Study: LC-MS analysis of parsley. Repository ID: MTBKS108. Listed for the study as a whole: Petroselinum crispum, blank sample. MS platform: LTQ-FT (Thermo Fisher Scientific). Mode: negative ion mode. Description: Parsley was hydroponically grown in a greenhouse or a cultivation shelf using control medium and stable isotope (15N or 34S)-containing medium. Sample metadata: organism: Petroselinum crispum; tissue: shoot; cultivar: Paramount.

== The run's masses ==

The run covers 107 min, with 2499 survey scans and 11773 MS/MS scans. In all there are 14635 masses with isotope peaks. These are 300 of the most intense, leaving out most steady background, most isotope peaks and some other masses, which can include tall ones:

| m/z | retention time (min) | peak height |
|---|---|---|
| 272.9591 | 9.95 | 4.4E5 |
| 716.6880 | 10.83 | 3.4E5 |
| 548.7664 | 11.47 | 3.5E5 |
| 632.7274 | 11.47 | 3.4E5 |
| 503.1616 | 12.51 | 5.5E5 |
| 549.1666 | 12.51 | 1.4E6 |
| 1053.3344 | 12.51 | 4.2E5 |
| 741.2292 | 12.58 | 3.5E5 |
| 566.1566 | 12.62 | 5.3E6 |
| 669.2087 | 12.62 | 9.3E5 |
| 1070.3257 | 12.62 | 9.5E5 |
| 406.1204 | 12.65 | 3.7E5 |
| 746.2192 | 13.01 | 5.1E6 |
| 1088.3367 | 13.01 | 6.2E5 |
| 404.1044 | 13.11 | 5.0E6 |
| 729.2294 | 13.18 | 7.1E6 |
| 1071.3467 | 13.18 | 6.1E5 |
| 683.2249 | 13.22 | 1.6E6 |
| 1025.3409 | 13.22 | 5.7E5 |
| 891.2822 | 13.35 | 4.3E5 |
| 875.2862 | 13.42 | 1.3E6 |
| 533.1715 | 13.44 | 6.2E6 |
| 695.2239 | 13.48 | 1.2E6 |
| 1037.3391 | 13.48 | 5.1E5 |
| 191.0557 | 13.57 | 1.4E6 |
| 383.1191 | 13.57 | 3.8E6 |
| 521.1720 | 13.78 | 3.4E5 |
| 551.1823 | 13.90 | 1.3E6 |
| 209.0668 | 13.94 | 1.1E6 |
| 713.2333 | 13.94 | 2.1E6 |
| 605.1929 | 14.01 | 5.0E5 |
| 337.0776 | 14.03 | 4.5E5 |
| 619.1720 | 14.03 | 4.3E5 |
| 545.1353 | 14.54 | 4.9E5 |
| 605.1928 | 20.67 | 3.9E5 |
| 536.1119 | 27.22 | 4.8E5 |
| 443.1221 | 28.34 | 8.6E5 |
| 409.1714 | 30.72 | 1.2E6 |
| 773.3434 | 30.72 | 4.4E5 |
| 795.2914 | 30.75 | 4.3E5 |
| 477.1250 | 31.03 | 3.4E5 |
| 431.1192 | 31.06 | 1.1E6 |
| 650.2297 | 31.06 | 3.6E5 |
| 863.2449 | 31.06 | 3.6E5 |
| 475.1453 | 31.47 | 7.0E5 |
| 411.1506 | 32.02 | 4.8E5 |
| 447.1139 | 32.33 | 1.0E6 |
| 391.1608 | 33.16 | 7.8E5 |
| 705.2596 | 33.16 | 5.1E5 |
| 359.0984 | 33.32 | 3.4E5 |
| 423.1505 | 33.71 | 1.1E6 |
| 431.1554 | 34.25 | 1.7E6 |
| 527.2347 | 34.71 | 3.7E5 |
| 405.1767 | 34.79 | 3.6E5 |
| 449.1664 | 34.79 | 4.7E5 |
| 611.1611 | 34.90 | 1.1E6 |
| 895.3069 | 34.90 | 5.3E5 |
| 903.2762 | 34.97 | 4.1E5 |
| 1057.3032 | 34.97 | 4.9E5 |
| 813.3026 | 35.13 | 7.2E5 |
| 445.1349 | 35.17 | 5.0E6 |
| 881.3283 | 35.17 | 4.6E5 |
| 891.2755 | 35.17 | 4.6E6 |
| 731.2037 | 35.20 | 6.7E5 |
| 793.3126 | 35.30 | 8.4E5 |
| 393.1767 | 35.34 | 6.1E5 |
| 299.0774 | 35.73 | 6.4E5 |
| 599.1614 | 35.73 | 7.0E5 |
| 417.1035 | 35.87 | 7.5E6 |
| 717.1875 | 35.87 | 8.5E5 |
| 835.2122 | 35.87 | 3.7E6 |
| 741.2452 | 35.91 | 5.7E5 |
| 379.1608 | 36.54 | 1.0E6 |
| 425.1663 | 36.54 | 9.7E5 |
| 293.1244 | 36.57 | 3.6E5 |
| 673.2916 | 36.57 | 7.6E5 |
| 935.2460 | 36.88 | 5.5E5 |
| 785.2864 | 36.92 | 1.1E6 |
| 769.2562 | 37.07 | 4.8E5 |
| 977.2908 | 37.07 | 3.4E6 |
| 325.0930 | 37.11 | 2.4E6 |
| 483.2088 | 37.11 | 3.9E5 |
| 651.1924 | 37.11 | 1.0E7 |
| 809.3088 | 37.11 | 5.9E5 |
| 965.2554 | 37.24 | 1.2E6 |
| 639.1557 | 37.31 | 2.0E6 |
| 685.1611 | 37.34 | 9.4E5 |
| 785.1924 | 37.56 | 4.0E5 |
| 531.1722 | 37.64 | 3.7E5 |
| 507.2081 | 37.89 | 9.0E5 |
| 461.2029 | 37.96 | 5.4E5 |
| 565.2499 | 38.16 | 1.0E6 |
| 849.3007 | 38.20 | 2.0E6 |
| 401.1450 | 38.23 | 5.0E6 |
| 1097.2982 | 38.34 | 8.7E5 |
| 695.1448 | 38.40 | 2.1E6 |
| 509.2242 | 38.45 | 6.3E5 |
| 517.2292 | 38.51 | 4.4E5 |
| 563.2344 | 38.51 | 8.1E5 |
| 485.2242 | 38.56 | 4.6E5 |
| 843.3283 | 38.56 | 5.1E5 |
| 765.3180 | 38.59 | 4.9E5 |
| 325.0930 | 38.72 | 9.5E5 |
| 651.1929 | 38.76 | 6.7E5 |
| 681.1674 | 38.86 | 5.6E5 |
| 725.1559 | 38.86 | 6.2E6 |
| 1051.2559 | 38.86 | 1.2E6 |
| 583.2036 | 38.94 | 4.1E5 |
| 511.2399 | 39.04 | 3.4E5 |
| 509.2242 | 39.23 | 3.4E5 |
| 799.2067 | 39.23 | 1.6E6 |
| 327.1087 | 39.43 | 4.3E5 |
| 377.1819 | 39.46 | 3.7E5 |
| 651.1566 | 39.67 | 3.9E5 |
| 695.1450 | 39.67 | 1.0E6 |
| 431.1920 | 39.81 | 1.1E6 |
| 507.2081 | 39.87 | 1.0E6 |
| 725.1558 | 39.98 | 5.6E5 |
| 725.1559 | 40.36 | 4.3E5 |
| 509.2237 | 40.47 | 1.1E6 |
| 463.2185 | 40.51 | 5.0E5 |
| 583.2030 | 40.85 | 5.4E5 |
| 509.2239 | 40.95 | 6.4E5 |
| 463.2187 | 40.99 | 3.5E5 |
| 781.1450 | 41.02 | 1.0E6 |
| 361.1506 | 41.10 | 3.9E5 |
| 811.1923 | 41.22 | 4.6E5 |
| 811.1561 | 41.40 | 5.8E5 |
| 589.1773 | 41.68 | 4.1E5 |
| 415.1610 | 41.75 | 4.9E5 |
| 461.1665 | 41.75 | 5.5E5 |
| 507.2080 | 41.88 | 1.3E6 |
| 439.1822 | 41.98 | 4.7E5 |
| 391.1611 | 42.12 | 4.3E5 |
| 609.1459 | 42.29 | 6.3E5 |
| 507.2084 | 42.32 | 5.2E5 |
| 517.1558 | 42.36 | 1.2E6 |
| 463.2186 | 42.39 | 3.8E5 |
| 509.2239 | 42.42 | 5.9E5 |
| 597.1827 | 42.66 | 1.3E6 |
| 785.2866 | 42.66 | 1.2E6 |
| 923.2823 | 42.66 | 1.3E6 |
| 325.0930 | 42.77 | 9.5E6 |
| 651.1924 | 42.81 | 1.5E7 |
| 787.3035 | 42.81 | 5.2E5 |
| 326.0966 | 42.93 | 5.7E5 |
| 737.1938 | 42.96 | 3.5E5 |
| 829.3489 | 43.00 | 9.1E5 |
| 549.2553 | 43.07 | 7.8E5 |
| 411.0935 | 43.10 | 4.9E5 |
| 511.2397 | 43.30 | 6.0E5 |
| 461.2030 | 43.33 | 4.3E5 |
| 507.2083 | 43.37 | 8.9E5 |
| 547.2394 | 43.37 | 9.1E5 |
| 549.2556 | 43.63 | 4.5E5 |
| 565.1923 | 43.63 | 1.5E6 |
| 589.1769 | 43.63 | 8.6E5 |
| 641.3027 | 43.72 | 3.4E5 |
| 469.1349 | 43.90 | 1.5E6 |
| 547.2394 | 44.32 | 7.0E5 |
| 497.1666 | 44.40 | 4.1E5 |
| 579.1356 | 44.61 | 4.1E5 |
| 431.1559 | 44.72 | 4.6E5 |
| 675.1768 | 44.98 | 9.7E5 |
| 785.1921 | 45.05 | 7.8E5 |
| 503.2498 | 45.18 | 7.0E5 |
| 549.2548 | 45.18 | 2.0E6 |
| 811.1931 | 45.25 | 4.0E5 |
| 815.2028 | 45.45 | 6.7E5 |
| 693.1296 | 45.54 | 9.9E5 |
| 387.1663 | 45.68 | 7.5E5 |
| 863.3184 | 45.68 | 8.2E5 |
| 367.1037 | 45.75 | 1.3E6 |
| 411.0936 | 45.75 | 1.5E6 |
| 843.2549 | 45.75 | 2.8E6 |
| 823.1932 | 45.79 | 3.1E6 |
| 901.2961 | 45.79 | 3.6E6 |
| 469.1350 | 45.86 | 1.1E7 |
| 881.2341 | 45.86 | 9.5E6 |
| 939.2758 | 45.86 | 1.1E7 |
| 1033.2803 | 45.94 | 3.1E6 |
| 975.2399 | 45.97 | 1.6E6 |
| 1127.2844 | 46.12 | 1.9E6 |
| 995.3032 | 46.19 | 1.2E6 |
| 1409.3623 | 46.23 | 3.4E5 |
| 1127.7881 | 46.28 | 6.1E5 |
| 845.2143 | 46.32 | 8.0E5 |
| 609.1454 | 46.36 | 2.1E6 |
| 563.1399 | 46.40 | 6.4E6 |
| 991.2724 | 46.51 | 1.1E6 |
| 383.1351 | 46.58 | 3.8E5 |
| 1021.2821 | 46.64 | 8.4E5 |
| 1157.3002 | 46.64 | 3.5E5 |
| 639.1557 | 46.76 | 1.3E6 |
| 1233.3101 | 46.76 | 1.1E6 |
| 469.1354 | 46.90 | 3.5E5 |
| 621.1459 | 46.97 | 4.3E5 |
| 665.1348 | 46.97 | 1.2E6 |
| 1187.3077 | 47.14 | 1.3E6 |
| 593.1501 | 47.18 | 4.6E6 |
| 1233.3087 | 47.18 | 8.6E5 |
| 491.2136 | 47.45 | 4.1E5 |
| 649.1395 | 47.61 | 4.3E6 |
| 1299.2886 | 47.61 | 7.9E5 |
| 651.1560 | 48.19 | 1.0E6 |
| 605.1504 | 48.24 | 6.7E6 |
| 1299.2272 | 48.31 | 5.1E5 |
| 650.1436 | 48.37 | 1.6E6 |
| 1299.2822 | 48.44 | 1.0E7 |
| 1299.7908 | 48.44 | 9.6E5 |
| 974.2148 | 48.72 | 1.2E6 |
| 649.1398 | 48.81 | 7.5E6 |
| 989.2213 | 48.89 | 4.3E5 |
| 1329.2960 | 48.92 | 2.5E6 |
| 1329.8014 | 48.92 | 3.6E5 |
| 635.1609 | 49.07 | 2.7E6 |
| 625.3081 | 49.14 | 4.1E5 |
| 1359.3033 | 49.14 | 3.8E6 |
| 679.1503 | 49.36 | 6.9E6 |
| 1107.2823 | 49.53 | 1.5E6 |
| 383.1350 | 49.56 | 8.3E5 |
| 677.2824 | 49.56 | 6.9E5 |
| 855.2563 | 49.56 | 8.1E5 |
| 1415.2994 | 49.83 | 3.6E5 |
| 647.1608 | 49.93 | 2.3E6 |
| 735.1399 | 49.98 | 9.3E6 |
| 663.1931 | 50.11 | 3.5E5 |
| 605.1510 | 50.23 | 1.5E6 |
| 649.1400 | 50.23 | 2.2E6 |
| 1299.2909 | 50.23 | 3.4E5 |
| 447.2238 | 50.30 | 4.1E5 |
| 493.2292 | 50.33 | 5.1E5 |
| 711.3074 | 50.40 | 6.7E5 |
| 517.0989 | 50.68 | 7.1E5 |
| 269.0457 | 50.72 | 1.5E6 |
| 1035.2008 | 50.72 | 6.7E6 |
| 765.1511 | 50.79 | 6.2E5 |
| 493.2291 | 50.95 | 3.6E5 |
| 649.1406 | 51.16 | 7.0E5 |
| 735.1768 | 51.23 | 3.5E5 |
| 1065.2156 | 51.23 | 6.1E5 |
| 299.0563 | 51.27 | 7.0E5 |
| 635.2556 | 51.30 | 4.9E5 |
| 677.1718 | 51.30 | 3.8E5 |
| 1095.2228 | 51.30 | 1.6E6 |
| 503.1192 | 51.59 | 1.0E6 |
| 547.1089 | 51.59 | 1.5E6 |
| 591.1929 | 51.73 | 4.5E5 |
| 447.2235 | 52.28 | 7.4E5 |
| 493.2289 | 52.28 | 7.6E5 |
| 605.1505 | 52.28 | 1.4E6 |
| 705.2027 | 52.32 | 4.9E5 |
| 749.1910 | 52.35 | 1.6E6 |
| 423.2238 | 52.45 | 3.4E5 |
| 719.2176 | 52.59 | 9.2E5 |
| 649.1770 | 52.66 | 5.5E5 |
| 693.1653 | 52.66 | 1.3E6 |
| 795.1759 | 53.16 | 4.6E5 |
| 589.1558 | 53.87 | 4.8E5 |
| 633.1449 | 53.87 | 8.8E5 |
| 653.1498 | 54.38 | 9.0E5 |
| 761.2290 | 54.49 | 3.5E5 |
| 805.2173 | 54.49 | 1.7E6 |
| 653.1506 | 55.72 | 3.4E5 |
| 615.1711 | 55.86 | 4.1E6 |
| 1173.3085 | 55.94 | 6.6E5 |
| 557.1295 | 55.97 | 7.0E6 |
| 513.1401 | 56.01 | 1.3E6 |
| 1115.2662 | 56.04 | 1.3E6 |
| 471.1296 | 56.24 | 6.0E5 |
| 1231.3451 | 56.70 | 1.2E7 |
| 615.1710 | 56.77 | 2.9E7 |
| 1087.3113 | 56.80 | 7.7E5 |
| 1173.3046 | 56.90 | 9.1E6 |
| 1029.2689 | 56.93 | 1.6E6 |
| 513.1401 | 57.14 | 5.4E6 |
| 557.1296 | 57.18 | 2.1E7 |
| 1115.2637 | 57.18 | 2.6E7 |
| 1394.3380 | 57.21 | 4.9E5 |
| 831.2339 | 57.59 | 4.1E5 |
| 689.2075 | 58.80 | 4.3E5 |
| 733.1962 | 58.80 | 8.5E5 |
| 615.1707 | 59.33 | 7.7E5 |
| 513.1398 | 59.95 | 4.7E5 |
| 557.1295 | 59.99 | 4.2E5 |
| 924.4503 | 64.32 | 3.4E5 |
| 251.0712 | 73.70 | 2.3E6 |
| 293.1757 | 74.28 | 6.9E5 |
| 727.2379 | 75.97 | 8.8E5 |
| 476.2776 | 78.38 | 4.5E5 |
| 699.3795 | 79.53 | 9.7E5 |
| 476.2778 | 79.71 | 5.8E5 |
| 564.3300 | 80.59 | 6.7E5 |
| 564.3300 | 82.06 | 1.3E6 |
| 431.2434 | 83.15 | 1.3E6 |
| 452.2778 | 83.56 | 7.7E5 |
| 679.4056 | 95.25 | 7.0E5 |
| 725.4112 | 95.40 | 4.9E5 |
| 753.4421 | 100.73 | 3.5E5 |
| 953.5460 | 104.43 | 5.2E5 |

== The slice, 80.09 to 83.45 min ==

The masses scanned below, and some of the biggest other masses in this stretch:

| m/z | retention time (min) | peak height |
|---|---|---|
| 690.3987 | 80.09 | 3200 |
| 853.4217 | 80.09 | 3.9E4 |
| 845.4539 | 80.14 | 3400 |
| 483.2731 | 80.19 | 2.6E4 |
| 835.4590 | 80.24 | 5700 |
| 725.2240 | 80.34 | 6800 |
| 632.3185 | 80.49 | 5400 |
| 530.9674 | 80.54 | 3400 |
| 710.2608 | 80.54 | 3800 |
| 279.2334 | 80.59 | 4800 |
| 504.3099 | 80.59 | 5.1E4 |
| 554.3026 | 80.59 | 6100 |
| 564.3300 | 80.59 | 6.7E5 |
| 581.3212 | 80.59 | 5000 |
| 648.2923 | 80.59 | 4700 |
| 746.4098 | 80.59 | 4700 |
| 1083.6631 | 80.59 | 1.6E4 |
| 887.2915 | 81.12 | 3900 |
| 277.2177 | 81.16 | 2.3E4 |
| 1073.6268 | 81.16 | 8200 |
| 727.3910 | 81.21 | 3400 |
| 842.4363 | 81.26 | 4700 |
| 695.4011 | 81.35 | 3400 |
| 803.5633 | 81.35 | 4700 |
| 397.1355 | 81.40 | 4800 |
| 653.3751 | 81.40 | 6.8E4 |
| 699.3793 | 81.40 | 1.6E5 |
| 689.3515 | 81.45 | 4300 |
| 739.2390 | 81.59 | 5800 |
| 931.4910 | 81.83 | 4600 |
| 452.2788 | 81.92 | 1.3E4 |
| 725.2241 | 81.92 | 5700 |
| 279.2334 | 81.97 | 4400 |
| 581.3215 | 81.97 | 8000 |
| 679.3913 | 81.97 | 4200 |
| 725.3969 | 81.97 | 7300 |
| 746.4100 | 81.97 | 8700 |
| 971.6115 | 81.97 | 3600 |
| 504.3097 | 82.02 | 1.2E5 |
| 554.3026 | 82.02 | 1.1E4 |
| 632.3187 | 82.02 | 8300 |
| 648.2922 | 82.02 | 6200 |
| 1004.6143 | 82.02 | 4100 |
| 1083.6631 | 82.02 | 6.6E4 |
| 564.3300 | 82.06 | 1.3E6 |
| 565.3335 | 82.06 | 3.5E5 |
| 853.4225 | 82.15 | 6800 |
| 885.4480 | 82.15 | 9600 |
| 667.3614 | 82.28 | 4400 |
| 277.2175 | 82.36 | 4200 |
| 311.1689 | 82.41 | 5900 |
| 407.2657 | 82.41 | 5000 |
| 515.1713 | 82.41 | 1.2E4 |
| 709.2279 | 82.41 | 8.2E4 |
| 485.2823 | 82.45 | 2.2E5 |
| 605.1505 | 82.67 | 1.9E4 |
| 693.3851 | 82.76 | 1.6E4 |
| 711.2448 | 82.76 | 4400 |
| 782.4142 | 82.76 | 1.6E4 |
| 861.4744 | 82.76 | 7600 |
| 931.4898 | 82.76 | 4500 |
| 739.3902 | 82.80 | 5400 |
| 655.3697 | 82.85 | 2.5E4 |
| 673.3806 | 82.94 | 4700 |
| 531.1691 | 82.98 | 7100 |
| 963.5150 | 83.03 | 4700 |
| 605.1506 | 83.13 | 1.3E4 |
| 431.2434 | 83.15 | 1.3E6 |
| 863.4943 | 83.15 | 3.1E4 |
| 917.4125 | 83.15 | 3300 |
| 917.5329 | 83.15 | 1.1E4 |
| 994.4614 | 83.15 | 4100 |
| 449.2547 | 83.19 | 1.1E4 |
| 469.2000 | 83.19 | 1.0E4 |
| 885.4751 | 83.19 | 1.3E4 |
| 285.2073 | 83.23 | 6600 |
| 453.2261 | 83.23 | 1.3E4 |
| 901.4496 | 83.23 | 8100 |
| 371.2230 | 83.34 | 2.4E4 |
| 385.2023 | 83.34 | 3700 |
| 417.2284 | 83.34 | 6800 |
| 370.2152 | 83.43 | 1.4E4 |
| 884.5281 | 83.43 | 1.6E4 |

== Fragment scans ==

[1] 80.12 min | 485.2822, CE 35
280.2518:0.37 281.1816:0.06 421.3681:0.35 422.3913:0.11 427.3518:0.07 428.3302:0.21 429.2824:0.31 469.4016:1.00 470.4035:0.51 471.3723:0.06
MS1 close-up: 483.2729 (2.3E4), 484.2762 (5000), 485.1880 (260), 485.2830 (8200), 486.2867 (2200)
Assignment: Ion formula probably C29H42O4P-. A better scan would help confirm this. Some main peaks are unassigned, so the spectrum may be mixed.

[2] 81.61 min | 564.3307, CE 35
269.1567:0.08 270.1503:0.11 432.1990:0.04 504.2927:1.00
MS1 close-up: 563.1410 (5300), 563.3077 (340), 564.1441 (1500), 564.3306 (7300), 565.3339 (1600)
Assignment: Ion formula probably C27H51NO9P-. A better scan would help confirm this. Some main peaks are unassigned, so the spectrum may be mixed.

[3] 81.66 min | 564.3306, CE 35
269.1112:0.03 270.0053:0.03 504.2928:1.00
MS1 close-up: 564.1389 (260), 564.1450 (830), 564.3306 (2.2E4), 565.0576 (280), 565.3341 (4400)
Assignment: Ion formula probably C27H51NO9P-. A better scan would help confirm this. Some main peaks are unassigned, so the spectrum may be mixed.

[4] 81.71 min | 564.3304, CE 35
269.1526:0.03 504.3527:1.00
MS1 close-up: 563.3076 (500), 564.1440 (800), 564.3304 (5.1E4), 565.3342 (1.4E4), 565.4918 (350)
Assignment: Ion formula probably C27H51NO9P-.

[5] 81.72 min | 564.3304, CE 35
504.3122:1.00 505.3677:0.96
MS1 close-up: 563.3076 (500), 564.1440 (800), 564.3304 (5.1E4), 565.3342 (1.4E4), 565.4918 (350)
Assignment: Ion formula probably C27H51NO9P-.

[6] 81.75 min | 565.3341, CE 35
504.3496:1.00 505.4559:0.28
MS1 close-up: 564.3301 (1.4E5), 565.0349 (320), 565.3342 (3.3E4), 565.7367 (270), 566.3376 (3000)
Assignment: Ion formula probably C27H51NO9P-. The selected precursor is its M+1 isotope peak.

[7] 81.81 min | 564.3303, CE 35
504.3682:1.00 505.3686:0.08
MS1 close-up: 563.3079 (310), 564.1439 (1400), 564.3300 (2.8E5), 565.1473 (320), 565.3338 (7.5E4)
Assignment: Ion formula probably C27H51NO9P-. A better scan would help confirm this. Some main peaks are unassigned, so the spectrum may be mixed.

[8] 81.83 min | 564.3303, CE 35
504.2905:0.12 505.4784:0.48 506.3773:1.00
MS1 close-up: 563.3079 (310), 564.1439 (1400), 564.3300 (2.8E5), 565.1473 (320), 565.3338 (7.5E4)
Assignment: Ion formula probably C27H51NO9P-. A better scan would help confirm this. Some main peaks are unassigned, so the spectrum may be mixed.

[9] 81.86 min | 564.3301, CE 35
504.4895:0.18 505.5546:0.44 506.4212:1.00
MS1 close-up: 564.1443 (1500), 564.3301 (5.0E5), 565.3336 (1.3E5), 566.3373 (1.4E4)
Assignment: Ion formula probably C27H51NO9P-. A better scan would help confirm this. Some main peaks are unassigned, so the spectrum may be mixed.

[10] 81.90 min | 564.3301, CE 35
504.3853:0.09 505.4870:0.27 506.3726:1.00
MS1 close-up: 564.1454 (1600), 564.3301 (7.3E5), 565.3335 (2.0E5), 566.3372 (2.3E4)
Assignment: Ion formula probably C27H51NO9P-. A better scan would help confirm this. Some main peaks are unassigned, so the spectrum may be mixed.

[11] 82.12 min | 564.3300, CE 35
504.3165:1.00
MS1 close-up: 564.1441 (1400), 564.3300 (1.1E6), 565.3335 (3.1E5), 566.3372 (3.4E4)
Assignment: Ion formula probably C27H51NO9P-. A better scan would help confirm this.

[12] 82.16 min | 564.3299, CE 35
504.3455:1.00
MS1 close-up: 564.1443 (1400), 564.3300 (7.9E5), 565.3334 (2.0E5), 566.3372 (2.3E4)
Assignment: Ion formula probably C27H51NO9P-. A better scan would help confirm this. (p = 0.73)

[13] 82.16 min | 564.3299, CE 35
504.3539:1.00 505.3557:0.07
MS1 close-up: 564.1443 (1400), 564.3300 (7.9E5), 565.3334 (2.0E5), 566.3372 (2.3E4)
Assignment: Ion formula probably C27H51NO9P-. A better scan would help confirm this.

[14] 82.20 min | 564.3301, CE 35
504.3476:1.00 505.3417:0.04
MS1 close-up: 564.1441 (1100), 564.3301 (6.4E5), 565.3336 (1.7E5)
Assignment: Ion formula probably C27H51NO9P-. A better scan would help confirm this. (p = 0.73)

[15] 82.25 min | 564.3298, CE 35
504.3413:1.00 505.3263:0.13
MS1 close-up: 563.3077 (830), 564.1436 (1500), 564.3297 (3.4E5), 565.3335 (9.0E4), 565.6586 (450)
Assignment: Ion formula probably C27H51NO9P-. A better scan would help confirm this.

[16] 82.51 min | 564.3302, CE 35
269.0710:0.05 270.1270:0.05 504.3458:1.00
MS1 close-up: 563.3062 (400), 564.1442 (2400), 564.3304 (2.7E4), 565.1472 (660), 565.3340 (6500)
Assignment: Ion formula C27H51NO9P-; adduct and structure open. A better scan would help confirm this. (p = 0.91).
Fragment ions: 270.1270 C13H21NO3P-

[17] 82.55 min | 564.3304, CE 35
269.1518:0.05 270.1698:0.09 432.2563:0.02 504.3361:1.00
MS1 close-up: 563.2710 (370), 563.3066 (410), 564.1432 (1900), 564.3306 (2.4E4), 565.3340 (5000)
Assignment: Ion formula probably C27H51NO9P-. A better scan would help confirm this. Some main peaks are unassigned, so the spectrum may be mixed.

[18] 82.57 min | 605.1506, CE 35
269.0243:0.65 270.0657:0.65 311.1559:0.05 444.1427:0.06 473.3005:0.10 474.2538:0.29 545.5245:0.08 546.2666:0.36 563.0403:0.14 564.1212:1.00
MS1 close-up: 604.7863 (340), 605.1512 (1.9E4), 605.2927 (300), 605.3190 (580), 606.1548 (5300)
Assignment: Ion formula probably C28H29O15-. A better scan would help confirm this. Some main peaks are unassigned, so the spectrum may be mixed.

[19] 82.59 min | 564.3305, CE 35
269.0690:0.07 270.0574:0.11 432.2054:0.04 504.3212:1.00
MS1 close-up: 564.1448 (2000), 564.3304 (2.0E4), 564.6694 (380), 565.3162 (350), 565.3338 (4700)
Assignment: A weak lead: LPC 18:2, C26H50NO7P, [M+HCOO]-. (p = 0.55)

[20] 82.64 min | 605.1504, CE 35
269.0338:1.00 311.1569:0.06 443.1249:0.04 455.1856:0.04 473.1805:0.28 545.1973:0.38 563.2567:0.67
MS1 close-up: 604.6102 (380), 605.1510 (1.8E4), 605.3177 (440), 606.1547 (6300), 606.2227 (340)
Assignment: Ion formula probably C28H29O15-. A better scan would help confirm this. Some main peaks are unassigned, so the spectrum may be mixed.

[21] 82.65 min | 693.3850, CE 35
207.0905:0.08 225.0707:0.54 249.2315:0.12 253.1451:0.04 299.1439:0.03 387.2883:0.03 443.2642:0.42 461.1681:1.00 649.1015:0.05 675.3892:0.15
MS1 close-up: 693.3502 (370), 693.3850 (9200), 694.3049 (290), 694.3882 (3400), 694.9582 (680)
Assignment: Ion formula probably C37H57O12-. (p = 0.57).
Fragment ions: 443.2642 C23H39O8-; 461.1681 C20H29O12-

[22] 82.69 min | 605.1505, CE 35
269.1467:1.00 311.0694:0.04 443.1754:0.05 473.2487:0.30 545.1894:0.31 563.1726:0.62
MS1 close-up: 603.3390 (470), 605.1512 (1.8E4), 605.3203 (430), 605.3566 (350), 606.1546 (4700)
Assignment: Ion formula probably C28H29O15-. A better scan would help confirm this. Some main peaks are unassigned, so the spectrum may be mixed.

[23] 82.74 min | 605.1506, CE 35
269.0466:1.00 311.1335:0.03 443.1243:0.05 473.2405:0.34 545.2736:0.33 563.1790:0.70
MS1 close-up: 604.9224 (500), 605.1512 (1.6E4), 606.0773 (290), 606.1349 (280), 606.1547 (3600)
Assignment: Likely formula C28H30O15 ([M-H]-, ion C28H29O15-). Some main peaks are unassigned, so the spectrum may be mixed.

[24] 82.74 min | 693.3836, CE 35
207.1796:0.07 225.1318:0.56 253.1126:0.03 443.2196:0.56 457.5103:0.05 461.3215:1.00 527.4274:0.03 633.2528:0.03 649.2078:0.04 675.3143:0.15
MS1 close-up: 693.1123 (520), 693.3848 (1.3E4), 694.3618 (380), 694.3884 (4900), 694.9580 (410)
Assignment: Ion formula probably C37H57O12-. A better scan would help confirm this. Some main peaks are unassigned, so the spectrum may be mixed.

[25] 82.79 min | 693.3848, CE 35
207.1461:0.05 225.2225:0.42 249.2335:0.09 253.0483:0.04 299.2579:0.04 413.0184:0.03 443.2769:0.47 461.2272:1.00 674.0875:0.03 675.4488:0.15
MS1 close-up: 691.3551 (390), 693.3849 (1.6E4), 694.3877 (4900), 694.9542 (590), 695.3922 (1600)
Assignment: Ion formula probably C37H57O12-. A better scan would help confirm this. Some main peaks are unassigned, so the spectrum may be mixed.

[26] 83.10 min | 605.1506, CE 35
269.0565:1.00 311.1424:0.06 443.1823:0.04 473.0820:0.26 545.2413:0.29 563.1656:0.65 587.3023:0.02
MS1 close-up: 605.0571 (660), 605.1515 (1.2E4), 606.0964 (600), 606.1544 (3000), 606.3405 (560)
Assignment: Ion formula probably C28H29O15-. A better scan would help confirm this. Some main peaks are unassigned, so the spectrum may be mixed.

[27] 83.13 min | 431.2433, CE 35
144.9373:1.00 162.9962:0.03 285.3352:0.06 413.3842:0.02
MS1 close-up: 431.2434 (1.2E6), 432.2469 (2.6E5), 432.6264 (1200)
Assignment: Ion formula probably C25H35O6-. A better scan would help confirm this. Some main peaks are unassigned, so the spectrum may be mixed.

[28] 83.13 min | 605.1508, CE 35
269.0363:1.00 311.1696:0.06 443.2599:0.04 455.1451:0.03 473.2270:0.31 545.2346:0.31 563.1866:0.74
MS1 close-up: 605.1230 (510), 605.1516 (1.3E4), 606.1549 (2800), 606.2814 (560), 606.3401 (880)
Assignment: Ion formula C28H29O15-; adduct and structure open. A better scan would help confirm this. Some main peaks are unassigned, so the spectrum may be mixed.

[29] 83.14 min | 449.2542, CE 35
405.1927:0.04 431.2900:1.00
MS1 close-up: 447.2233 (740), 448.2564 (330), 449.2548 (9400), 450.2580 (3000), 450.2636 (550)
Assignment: Ion formula probably C25H37O7-. This ion alone may not settle the call. Some main peaks are unassigned, so the spectrum may be mixed.

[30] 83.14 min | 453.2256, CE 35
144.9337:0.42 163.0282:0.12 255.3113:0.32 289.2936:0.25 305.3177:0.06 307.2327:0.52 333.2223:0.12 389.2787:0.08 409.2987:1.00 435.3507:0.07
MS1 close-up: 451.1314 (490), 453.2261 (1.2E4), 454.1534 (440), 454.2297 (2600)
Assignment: Comes out with scan 27, and the two masses fit one molecule, C25H36O6, as [M-H]- there and [M+Na-2H]- here. That would make the ion C25H34NaO6-.

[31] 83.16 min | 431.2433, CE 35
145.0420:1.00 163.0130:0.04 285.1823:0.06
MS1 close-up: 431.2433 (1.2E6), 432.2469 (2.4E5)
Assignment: Ion formula probably C25H35O6-. A better scan would help confirm this. Some main peaks are unassigned, so the spectrum may be mixed.

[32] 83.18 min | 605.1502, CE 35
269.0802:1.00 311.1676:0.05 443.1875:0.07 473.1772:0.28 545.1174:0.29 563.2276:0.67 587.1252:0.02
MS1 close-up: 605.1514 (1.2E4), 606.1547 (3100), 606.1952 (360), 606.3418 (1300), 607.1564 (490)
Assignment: Ion formula probably C28H29O15-. A better scan would help confirm this.

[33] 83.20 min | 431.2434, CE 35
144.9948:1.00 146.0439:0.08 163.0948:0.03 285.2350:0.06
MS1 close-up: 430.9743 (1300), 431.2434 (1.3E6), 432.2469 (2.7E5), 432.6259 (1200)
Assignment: Ion formula probably C25H35O6-. A better scan would help confirm this. Some main peaks are unassigned, so the spectrum may be mixed.

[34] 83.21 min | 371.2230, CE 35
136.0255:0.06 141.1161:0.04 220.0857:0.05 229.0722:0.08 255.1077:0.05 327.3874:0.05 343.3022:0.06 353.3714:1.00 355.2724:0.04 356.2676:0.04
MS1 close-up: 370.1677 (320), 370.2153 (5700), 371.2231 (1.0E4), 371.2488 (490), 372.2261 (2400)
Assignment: Ion formula probably C23H31O4-. A better scan would help confirm this. Some main peaks are unassigned, so the spectrum may be mixed.

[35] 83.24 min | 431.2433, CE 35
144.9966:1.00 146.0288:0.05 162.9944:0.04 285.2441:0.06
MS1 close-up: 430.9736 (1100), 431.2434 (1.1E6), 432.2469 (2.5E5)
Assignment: Ion formula probably C25H35O6-. A better scan would help confirm this. Some main peaks are unassigned, so the spectrum may be mixed.

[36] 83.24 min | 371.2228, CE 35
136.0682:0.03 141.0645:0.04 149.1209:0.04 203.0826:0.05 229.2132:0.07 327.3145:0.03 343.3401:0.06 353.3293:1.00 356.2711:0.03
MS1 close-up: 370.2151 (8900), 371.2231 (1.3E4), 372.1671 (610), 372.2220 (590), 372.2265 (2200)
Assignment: Ion formula probably C23H31O4-. A better scan would help confirm this. Some main peaks are unassigned, so the spectrum may be mixed.

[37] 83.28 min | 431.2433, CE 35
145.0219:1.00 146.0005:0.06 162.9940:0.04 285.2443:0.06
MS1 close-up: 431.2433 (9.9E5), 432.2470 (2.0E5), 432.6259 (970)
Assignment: Ion formula probably C25H35O6-. A better scan would help confirm this. Some main peaks are unassigned, so the spectrum may be mixed.

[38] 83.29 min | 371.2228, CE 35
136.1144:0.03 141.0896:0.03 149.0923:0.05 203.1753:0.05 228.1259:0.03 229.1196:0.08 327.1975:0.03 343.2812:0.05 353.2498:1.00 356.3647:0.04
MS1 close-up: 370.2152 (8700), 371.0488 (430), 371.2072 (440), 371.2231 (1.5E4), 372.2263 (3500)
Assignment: Ion formula probably C23H31O4-. A better scan would help confirm this. Some main peaks are unassigned, so the spectrum may be mixed.

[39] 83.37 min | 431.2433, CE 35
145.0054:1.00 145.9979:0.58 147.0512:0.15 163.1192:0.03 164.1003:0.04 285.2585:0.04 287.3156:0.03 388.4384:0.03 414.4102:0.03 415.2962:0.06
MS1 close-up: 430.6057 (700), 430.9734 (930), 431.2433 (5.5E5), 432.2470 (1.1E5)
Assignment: Ion formula probably C25H35O6-. A better scan would help confirm this. Some main peaks are unassigned, so the spectrum may be mixed.

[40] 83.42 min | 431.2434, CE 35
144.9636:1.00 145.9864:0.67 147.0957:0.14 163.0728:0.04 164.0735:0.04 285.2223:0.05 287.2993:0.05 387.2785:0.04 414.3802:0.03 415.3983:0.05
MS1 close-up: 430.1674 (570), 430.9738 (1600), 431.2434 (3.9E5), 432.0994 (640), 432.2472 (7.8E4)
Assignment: Ion formula probably C25H35O6-. A better scan would help confirm this. Some main peaks are unassigned, so the spectrum may be mixed.

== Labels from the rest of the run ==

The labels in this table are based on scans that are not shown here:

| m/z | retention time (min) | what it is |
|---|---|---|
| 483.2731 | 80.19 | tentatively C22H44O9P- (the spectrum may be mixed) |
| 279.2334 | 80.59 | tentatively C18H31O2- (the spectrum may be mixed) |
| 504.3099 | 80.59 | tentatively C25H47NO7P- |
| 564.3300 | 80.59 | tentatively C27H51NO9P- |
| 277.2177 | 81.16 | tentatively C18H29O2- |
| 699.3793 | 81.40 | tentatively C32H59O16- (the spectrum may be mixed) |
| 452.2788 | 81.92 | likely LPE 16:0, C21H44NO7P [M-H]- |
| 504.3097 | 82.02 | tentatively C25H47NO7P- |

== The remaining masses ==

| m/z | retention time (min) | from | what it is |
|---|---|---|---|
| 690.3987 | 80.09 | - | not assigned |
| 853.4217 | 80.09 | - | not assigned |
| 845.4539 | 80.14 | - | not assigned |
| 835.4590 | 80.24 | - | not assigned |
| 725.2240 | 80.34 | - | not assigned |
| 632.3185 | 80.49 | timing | probably [M+HCOO+HCOONa]- of the molecule that gives 564.3300 (tentatively C26H50NO7P) |
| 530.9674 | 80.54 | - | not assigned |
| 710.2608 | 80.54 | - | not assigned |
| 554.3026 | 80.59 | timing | probably [M+Cl]- of the molecule that gives 564.3300 (tentatively C26H50NO7P) |
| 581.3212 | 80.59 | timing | probably [M+NO3]- of the molecule that gives 564.3300 (tentatively C26H50NO7P) |
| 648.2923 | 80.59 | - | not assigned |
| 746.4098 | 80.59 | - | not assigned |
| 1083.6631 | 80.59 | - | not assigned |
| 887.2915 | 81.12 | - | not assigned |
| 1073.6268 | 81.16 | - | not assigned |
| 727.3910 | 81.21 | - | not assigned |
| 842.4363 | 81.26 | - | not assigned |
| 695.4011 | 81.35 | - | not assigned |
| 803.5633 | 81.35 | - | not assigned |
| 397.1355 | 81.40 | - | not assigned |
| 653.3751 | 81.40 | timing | probably [M-H]- of the molecule that gives 699.3793 (tentatively C31H58O14) |
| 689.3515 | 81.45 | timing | probably [M+Cl]- of the molecule that gives 699.3793 (tentatively C31H58O14) |
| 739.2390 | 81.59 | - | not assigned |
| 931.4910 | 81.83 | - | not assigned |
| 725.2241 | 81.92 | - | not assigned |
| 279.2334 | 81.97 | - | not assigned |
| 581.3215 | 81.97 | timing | probably [M+NO3]- of the molecule that gives 564.3300 (tentatively LPC 18:2) |
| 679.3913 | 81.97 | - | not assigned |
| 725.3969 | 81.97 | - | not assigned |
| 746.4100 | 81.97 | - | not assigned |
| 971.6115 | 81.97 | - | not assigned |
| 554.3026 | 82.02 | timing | probably [M+Cl]- of the molecule that gives 564.3300 (tentatively LPC 18:2) |
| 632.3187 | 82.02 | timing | probably [M+HCOO+HCOONa]- of the molecule that gives 564.3300 (tentatively LPC 18:2) |
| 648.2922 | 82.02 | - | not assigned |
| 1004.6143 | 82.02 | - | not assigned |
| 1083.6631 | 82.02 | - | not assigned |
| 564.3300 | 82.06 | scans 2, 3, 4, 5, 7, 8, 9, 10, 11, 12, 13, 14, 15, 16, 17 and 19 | tentatively LPC 18:2, C26H50NO7P [M+HCOO]- |
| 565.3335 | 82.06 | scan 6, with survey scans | probably an isotope peak of 564.3300 |
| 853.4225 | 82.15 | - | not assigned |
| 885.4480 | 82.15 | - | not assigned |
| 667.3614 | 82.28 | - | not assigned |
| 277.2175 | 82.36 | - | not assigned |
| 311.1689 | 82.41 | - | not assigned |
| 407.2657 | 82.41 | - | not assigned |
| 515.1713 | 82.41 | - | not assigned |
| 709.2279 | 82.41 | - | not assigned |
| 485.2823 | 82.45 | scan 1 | tentatively C29H42O4P- (the spectrum may be mixed) |
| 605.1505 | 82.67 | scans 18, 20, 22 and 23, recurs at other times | probably C28H30O15 [M-H]- (the spectrum may be mixed) (perhaps background, or a peak's tail) |
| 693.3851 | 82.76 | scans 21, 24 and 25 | tentatively C37H57O12- |
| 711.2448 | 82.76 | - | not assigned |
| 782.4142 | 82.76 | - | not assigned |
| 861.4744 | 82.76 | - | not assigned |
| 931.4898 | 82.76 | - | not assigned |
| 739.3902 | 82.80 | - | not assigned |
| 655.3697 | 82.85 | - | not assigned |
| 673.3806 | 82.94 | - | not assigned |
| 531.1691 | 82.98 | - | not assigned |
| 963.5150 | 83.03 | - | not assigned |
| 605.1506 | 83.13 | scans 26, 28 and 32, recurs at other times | tentatively C28H29O15- (the spectrum may be mixed) (perhaps background, or a peak's tail) |
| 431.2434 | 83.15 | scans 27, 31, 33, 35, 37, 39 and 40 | tentatively C25H35O6- (the spectrum may be mixed) |
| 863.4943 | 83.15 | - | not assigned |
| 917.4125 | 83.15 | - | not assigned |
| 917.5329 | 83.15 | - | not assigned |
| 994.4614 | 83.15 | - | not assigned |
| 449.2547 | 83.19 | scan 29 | tentatively C25H37O7- (the spectrum may be mixed) |
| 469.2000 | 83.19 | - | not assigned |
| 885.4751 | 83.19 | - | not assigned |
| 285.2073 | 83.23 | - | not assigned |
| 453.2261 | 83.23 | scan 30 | tentatively C25H34NaO6- (the spectrum may be mixed) |
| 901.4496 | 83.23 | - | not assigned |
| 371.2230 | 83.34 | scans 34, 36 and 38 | tentatively C23H31O4- (the spectrum may be mixed) |
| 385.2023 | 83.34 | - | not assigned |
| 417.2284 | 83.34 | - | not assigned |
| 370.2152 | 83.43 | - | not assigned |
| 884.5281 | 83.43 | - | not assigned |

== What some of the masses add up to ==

- At 80.59 min, 4 masses probably come from one molecule, C26H50NO7P: 564.3300 [M+HCOO]-, 554.3026 [M+Cl]-, 581.3212 [M+NO3]- and 632.3185 [M+HCOO+HCOONa]-.
- At 81.40 min, 3 masses probably come from one molecule, C31H58O14: 699.3793 [M+HCOO]-, 653.3751 [M-H]- and 689.3515 [M+Cl]-.
- At 82.06 min, 4 masses probably come from one molecule, tentatively LPC 18:2 (C26H50NO7P): 564.3300 [M+HCOO]-, 554.3026 [M+Cl]-, 581.3215 [M+NO3]- and 632.3187 [M+HCOO+HCOONa]-.